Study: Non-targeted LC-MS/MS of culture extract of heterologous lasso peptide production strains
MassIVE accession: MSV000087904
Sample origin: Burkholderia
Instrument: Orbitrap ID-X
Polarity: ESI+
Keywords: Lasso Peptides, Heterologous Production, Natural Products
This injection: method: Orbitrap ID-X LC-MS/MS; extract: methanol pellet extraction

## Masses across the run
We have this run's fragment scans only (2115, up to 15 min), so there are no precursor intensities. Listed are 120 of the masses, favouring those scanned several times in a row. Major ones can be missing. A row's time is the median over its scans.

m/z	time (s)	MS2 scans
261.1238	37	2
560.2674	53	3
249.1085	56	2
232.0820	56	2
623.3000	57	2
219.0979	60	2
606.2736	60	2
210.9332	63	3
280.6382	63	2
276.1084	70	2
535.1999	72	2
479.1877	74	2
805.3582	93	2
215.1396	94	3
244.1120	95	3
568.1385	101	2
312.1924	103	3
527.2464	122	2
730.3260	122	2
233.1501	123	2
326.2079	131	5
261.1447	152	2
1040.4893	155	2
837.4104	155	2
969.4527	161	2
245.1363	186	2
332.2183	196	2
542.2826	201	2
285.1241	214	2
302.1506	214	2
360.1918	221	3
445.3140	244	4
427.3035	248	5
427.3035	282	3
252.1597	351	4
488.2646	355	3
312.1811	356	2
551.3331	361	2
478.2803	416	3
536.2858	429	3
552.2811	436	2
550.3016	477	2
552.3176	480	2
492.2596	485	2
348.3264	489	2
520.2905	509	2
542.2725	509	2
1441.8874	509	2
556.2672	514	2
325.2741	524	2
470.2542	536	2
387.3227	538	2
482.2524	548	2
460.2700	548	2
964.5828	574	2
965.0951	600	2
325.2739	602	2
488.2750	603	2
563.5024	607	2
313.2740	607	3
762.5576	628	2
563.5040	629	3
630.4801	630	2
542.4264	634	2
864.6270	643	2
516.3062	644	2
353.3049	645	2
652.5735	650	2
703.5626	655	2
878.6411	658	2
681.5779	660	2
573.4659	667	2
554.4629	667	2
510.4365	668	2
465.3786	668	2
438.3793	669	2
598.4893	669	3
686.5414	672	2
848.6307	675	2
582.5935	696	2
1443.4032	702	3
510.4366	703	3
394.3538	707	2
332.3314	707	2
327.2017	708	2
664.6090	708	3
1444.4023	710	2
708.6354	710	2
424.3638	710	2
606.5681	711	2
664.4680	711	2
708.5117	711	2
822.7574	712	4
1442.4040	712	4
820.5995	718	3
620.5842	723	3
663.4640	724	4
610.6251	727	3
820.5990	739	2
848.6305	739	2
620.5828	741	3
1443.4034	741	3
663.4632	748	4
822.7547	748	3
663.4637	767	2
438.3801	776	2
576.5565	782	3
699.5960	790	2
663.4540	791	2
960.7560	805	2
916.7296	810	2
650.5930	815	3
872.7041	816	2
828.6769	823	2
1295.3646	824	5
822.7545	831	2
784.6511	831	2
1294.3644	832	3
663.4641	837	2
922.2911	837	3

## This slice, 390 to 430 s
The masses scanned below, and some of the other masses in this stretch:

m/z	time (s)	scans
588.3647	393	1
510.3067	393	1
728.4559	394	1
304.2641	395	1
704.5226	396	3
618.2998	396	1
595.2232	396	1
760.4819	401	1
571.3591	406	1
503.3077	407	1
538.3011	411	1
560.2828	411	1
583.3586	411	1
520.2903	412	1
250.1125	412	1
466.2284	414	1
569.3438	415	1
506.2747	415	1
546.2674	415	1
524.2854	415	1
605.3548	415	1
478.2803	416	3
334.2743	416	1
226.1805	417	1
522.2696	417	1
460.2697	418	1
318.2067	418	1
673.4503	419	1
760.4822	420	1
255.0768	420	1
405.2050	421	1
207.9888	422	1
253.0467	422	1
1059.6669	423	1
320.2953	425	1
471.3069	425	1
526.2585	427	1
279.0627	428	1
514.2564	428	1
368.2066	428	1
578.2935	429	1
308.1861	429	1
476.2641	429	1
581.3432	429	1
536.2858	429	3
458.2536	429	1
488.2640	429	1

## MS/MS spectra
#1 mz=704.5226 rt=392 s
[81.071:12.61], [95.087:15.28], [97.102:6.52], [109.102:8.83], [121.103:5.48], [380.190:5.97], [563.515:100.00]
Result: The ion is C38H75NO8P+. Confidence 0.91. Likely class: Glycerophospholipids.
Fragment ions: m/z 563.515 C33H72O4P+ (C5H3NO4 lost); m/z 97.102 C7H13+

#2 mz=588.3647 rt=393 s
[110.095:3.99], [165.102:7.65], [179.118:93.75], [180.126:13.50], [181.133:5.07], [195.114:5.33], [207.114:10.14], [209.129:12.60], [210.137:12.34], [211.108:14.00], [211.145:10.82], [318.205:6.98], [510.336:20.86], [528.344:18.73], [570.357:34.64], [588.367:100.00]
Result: Precursor loses C2H4O2 to 528.344. Fragments with one fitting formula: 165.102 C9H13N2O+.

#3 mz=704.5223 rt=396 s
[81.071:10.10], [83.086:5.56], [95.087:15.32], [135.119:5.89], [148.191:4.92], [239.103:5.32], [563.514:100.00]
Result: The ion is C38H75NO8P+.

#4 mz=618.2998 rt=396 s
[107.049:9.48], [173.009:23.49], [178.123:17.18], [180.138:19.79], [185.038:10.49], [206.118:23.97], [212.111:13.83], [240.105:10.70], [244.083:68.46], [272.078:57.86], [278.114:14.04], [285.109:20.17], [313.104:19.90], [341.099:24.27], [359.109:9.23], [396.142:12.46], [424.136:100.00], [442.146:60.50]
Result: Fragments with one fitting formula: 107.049 C7H7O+.

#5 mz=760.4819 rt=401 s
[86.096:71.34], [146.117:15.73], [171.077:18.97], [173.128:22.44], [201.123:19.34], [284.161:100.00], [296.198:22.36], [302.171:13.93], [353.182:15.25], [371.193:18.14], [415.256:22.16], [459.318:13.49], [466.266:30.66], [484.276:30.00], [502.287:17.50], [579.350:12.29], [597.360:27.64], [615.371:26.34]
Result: Fragments with one fitting formula: 173.128 C8H17N2O2+, 171.077 C7H11N2O3+, 146.117 C7H16NO2+, 86.096 C5H12N+.

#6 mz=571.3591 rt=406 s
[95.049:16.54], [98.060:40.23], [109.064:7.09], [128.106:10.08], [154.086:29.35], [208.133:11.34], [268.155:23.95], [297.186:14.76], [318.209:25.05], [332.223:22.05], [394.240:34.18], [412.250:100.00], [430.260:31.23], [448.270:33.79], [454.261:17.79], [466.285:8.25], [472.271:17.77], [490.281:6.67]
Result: Fragments with one fitting formula: 154.086 C8H12NO2+, 109.064 C7H9O+, 98.060 C5H8NO+, 95.049 C6H7O+.

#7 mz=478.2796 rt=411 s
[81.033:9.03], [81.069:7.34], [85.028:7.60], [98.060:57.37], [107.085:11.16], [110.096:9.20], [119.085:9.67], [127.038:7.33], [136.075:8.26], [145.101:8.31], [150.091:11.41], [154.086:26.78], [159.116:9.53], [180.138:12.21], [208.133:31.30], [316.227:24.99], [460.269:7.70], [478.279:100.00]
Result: C26H40NO7+; most likely C26H39NO7 as [M+H]+. No structure assigned. Confidence 0.82.
Fragment ions: m/z 478.279 precursor; m/z 460.269 C26H38NO6+ (H2O lost); m/z 316.227 C20H30NO2+ (C6H10O5 lost); m/z 208.133 C12H18NO2+; m/z 180.138 C11H18NO+; m/z 159.116 C12H15+; m/z 154.086 C8H12NO2+; m/z 150.091 C9H12NO+; m/z 145.101 C11H13+; m/z 136.075 C8H10NO+; m/z 127.038 C6H7O3+; m/z 119.085 C9H11+; m/z 110.096 C7H12N+; m/z 107.085 C8H11+; m/z 98.060 C5H8NO+; m/z 85.028 C4H5O2+; m/z 81.069 C6H9+; m/z 81.033 C5H5O+
Candidates, with the chance of each: CC(=O)OC(C)C=CC(=O)NC1CC(C)C(CC=C(C)C=CC2OCCC3(CO3)C2O)OC1C as [M+H]+, p=43%; CC(=CCC1OC(C)C(NC(=O)C=CC(C)O)CC1C)CCC1OC(CC(=O)O)CC2(CO2)C1O as [M+H-H2O]+, p=4%; other, p=53%

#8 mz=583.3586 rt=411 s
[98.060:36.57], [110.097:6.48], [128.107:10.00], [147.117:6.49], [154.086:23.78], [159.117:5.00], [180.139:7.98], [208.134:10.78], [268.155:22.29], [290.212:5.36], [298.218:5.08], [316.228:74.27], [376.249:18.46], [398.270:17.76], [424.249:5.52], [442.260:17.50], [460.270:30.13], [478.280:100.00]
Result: C30H51N2O9+; most likely C30H47NO9 as [M+NH4]+. No structure assigned. Confidence 0.82.
Fragment ions: m/z 478.280 C26H40NO7+ (C4H11NO2 lost); m/z 376.249 C22H34NO4+; m/z 316.228 C20H30NO2+; m/z 290.212 C18H28NO2+; m/z 268.155 C14H22NO4+; m/z 208.134 C12H18NO2+; m/z 180.139 C11H18NO+; m/z 159.117 C12H15+; m/z 154.086 C8H12NO2+; m/z 147.117 C11H15+; m/z 128.107 C7H14NO+; m/z 110.097 C7H12N+; m/z 98.060 C5H8NO+

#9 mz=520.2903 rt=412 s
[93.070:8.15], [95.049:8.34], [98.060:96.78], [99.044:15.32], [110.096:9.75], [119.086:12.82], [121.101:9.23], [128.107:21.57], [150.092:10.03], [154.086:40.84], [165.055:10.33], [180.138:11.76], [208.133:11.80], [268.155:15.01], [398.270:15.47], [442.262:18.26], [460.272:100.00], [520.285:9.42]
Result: The ion is C28H42NO8+. Confidence 0.99.
Fragment ions: m/z 520.285 precursor; m/z 398.270 C25H36NO3+ (C3H6O5 lost); m/z 268.155 C14H22NO4+; m/z 208.133 C12H18NO2+; m/z 180.138 C11H18NO+; m/z 165.055 C9H9O3+; m/z 154.086 C8H12NO2+; m/z 150.092 C9H12NO+; m/z 128.107 C7H14NO+; m/z 121.101 C9H13+; m/z 119.086 C9H11+; m/z 110.096 C7H12N+; m/z 99.044 C5H7O2+; m/z 98.060 C5H8NO+; m/z 95.049 C6H7O+; m/z 93.070 C7H9+

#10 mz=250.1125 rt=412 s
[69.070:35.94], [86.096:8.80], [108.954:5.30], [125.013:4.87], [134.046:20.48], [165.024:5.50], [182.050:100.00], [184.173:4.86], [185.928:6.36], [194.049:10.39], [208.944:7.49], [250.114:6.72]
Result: [M+H]+ of C11H15N5S; best candidate, uncertain: N-(3-methylbut-2-enyl)-2-methylsulfanyl-7H-purin-6-amine, CSc1nc(NCC=C(C)C)c2[nH]cnc2n1. Confidence 0.59.
Fragment ions: m/z 250.114 precursor; m/z 194.049 C7H8N5S+ (C4H8 lost); m/z 182.050 C6H8N5S+ (C5H8 lost); m/z 134.046 C5H4N5+ (C6H12S lost); m/z 86.096 C5H12N+ (C6H4N4S lost); m/z 69.070 C5H9+ (C6H7N5S lost)
Candidates for C11H15N5S [M+H]+, with the chance of each: N-(3-methylbut-2-enyl)-2-methylsulfanyl-7H-purin-6-amine, CSc1nc(NCC=C(C)C)c2[nH]cnc2n1, p=59%; other, p=41%

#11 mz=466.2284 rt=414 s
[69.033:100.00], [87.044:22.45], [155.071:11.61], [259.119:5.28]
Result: [M+NH4]+ of C20H32O11; best candidate, uncertain: CC(O)CC(=O)OC(C)CC(=O)OC(C)CC(=O)OC(C)CC(=O)OC(C)CC(=O)O. Confidence 0.66.
Fragment ions: m/z 155.071 C8H11O3+; m/z 87.044 C4H7O2+; m/z 69.033 C4H5O+
Candidates for C20H32O11 [M+NH4]+, with the chance of each: CC(O)CC(=O)OC(C)CC(=O)OC(C)CC(=O)OC(C)CC(=O)OC(C)CC(=O)O, p=66%; other, p=34%

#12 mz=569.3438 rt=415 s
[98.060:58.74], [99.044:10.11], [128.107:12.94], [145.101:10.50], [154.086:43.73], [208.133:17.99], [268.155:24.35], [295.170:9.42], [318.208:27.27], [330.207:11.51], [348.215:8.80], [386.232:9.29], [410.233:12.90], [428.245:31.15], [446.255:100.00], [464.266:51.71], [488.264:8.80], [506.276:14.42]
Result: C29H49N2O9+; most likely C29H45NO9 as [M+NH4]+. No structure assigned. Confidence 0.98.
Fragment ions: m/z 506.276 C27H40NO8+; m/z 488.264 C27H38NO7+; m/z 464.266 C25H38NO7+ (C4H11NO2 lost); m/z 330.207 C20H28NO3+; m/z 268.155 C14H22NO4+; m/z 208.133 C12H18NO2+; m/z 154.086 C8H12NO2+; m/z 145.101 C11H13+; m/z 128.107 C7H14NO+; m/z 99.044 C5H7O2+; m/z 98.060 C5H8NO+

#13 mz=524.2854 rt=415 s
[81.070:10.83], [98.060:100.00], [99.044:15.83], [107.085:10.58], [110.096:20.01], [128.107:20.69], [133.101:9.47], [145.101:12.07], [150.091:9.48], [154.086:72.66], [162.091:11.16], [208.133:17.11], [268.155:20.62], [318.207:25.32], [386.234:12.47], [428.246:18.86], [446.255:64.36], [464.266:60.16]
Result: C27H42NO9+; most likely C27H41NO9 as [M+H]+. No structure assigned. Confidence 0.90.
Fragment ions: m/z 464.266 C25H38NO7+ (C2H4O2 lost); m/z 386.234 C23H32NO4+ (C4H10O5 lost); m/z 318.207 C19H28NO3+; m/z 268.155 C14H22NO4+; m/z 208.133 C12H18NO2+; m/z 162.091 C10H12NO+; m/z 154.086 C8H12NO2+; m/z 150.091 C9H12NO+; m/z 145.101 C11H13+; m/z 133.101 C10H13+; m/z 128.107 C7H14NO+; m/z 110.096 C7H12N+; m/z 107.085 C8H11+; m/z 99.044 C5H7O2+; m/z 98.060 C5H8NO+; m/z 81.070 C6H9+
Candidates, with the chance of each: CC(=O)OC(C)C=CC(=O)NC1CC(C)C(CC=C(C)C=CC2OC(C)(O)C(O)C3(CO3)C2O)OC1C as [M+H]+, p=18%; CC(=O)OC(C)C=CC(=O)NC1CC(C)C(CC=C(C)C=CC2OC(C)(O)C(O)C(O)(CO)C2O)OC1C as [M+H-H2O]+, p=9%; other, p=73%

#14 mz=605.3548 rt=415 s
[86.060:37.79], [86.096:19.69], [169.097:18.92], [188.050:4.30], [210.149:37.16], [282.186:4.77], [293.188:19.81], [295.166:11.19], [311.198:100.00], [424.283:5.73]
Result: Tentative composition C31H49N4O8+. Confidence 0.53.
Fragment ions: m/z 311.198 C16H27N2O4+; m/z 295.166 C15H23N2O4+; m/z 293.188 C19H23N3+•; m/z 282.186 C19H24NO+; m/z 210.149 C12H20NO2+; m/z 169.097 C8H13N2O2+; m/z 86.096 C5H12N+; m/z 86.060 C4H8NO+

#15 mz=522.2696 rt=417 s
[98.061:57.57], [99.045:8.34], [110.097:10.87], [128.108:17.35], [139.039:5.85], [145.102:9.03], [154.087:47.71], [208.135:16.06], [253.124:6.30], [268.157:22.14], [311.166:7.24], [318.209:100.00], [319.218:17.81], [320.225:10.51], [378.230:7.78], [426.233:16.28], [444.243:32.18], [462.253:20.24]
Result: Fragments with one fitting formula: 139.039 C7H7O3+, 98.061 C5H8NO+.

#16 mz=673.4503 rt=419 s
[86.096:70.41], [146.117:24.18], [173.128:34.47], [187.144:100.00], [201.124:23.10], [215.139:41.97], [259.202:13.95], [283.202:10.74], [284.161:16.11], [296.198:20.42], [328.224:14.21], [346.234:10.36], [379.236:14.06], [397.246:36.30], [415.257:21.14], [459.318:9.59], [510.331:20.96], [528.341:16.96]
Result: Ranked ion formulas (unconfirmed): C32H61N6O9+, score 0.14. Fragments with one fitting formula: 173.128 C8H17N2O2+, 146.117 C7H16NO2+, 86.096 C5H12N+.

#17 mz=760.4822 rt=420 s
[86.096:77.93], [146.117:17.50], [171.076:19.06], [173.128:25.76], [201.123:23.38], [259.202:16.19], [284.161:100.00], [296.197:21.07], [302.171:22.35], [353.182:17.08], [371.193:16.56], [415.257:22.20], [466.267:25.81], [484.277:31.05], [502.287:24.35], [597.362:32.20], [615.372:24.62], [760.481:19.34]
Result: Fragments with one fitting formula: 173.128 C8H17N2O2+, 171.076 C7H11N2O3+, 146.117 C7H16NO2+, 86.096 C5H12N+.

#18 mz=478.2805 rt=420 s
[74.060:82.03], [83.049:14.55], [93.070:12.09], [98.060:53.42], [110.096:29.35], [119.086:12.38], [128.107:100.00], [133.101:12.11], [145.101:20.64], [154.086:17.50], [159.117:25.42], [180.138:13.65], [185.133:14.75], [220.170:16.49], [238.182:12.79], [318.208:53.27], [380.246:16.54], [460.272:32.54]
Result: C26H40NO7+; most likely C26H39NO7 as [M+H]+. No structure assigned. Confidence 0.71.
Fragment ions: m/z 220.170 C14H22NO+; m/z 185.133 C14H17+; m/z 180.138 C11H18NO+; m/z 159.117 C12H15+; m/z 154.086 C8H12NO2+; m/z 145.101 C11H13+; m/z 133.101 C10H13+; m/z 128.107 C7H14NO+; m/z 119.086 C9H11+; m/z 110.096 C7H12N+; m/z 98.060 C5H8NO+; m/z 93.070 C7H9+; m/z 83.049 C5H7O+; m/z 74.060 C3H8NO+

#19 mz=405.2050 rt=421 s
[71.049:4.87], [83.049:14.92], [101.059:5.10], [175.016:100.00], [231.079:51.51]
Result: Fragments with one fitting formula: 101.059 C5H9O2+, 83.049 C5H7O+.

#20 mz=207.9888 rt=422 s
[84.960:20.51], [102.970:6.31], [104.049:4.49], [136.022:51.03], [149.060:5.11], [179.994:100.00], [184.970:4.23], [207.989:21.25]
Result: [M+H-H2O]+ of C9H7NO2S2; best candidate, uncertain: 2-(1,3-benzothiazol-2-ylsulfanyl)acetic acid, O=C(O)CSc1nc2ccccc2s1. Confidence 0.59.
Fragment ions: m/z 207.989 precursor; m/z 179.994 C8H6NS2+ (CO lost); m/z 136.022 C7H6NS+ (C2OS lost); m/z 104.049 C7H6N+ (C2OS2 lost)
Candidates for C9H7NO2S2 [M+H-H2O]+, with the chance of each: 2-(1,3-benzothiazol-2-ylsulfanyl)acetic acid, O=C(O)CSc1nc2ccccc2s1, p=59%; other, p=41%

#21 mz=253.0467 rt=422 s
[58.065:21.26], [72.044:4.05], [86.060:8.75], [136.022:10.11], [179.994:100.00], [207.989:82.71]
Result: [M+H]+ of C11H12N2OS2; best candidate, uncertain: 2-(1,3-benzothiazol-2-ylsulfanyl)-N,N-dimethylacetamide, CN(C)C(=O)CSc1nc2ccccc2s1. Confidence 0.61.
Fragment ions: m/z 207.989 C9H6NOS2+ (C2H7N lost); m/z 179.994 C8H6NS2+ (C3H7NO lost); m/z 136.022 C7H6NS+ (C4H7NOS lost); m/z 86.060 C4H8NO+ (C7H5NS2 lost); m/z 72.044 C3H6NO+ (C8H7NS2 lost); m/z 58.065 C3H8N+ (C8H5NOS2 lost)
Candidates for C11H12N2OS2 [M+H]+, with the chance of each: 2-(1,3-benzothiazol-2-ylsulfanyl)-N,N-dimethylacetamide, CN(C)C(=O)CSc1nc2ccccc2s1, p=61%; other, p=39%

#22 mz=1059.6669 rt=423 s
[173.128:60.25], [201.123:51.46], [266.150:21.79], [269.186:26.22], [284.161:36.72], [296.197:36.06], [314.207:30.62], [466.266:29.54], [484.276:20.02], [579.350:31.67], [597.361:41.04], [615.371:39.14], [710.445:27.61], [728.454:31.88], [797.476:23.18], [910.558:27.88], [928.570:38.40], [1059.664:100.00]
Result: Fragments with one fitting formula: 173.128 C8H17N2O2+.

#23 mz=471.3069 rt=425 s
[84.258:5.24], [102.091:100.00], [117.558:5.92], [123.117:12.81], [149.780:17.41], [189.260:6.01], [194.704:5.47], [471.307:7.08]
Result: Tentative composition C24H43N2O7+. A better scan would help confirm this. Confidence 0.78.
Fragment ions: m/z 471.307 precursor; m/z 123.117 C9H15+; m/z 102.091 C5H12NO+

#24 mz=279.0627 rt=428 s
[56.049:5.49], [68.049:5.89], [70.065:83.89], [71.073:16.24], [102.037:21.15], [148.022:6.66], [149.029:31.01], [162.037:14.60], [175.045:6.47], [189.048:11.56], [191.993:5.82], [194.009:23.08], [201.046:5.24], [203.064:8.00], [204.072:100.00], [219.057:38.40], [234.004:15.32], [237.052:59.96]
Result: Ranked ion formulas (unconfirmed): C13H15N2OS2+, score 0.42. Precursor loses C2H2O to 237.052, C2H7N to 234.004. Fragments with one fitting formula: 70.065 C4H8N+, 68.049 C4H6N+, 56.049 C3H6N+.

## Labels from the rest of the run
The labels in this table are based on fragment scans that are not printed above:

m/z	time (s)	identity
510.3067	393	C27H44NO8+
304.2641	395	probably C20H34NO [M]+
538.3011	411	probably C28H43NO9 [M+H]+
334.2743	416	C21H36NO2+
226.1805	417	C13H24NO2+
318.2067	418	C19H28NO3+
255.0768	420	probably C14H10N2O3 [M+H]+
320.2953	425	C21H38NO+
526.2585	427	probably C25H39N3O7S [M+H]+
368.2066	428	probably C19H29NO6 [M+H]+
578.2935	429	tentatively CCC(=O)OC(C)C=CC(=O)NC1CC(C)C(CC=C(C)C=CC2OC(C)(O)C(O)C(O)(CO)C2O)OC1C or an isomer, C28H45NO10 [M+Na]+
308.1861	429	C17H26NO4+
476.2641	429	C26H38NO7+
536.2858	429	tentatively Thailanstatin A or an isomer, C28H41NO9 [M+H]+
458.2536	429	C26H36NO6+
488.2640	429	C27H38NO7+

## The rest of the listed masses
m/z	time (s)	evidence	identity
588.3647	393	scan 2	unlabelled
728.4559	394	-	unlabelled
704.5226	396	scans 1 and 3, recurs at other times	C38H75NO8P+ (perhaps background, or a peak's tail)
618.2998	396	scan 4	unlabelled
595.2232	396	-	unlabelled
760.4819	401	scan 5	unlabelled
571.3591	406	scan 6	unlabelled
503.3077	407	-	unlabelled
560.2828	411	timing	probably [M+Na]+ of the molecule that gives 538.3011 (C28H43NO9)
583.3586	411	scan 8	probably C30H47NO9 [M+NH4]+
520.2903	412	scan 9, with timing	probably [M+H-H2O]+ of the molecule that gives 538.3011 (C28H43NO9)
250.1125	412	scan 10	tentatively N-(3-methylbut-2-enyl)-2-methylsulfanyl-7H-purin-6-amine, C11H15N5S [M+H]+
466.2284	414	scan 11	tentatively CC(O)CC(=O)OC(C)CC(=O)OC(C)CC(=O)OC(C)CC(=O)OC(C)CC(=O)O, C20H32O11 [M+NH4]+
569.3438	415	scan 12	probably C29H45NO9 [M+NH4]+
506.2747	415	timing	probably [M+H-H2O]+ of the molecule that gives 524.2854 (C27H41NO9)
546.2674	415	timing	probably [M+Na]+ of the molecule that gives 524.2854 (C27H41NO9)
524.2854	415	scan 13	probably C27H41NO9 [M+H]+
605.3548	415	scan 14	tentatively C31H49N4O8+
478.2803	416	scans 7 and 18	probably C26H39NO7 [M+H]+
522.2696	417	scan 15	unlabelled
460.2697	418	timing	probably [M+H-H2O]+ of the molecule that gives 478.2803 (C26H39NO7)
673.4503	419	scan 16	unlabelled
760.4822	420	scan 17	unlabelled
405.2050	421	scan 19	unlabelled
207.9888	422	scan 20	tentatively 2-(1,3-benzothiazol-2-ylsulfanyl)acetic acid, C9H7NO2S2 [M+H-H2O]+, usually a lab contaminant
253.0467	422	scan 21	tentatively 2-(1,3-benzothiazol-2-ylsulfanyl)-N,N-dimethylacetamide, C11H12N2OS2 [M+H]+, usually a lab contaminant
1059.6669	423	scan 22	unlabelled
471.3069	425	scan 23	tentatively C24H43N2O7+
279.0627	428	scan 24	unlabelled
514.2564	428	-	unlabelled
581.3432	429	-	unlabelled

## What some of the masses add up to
- At 411 s, 3 masses probably come from one molecule, C28H43NO9: 538.3011 [M+H]+, 560.2828 [M+Na]+ and 520.2903 [M+H-H2O]+.
- At 415 s, 3 masses probably come from one molecule, C27H41NO9: 524.2854 [M+H]+, 546.2674 [M+Na]+ and 506.2747 [M+H-H2O]+.
- At 416 s, 2 masses probably come from one molecule, C26H39NO7: 478.2803 [M+H]+ and 460.2697 [M+H-H2O]+.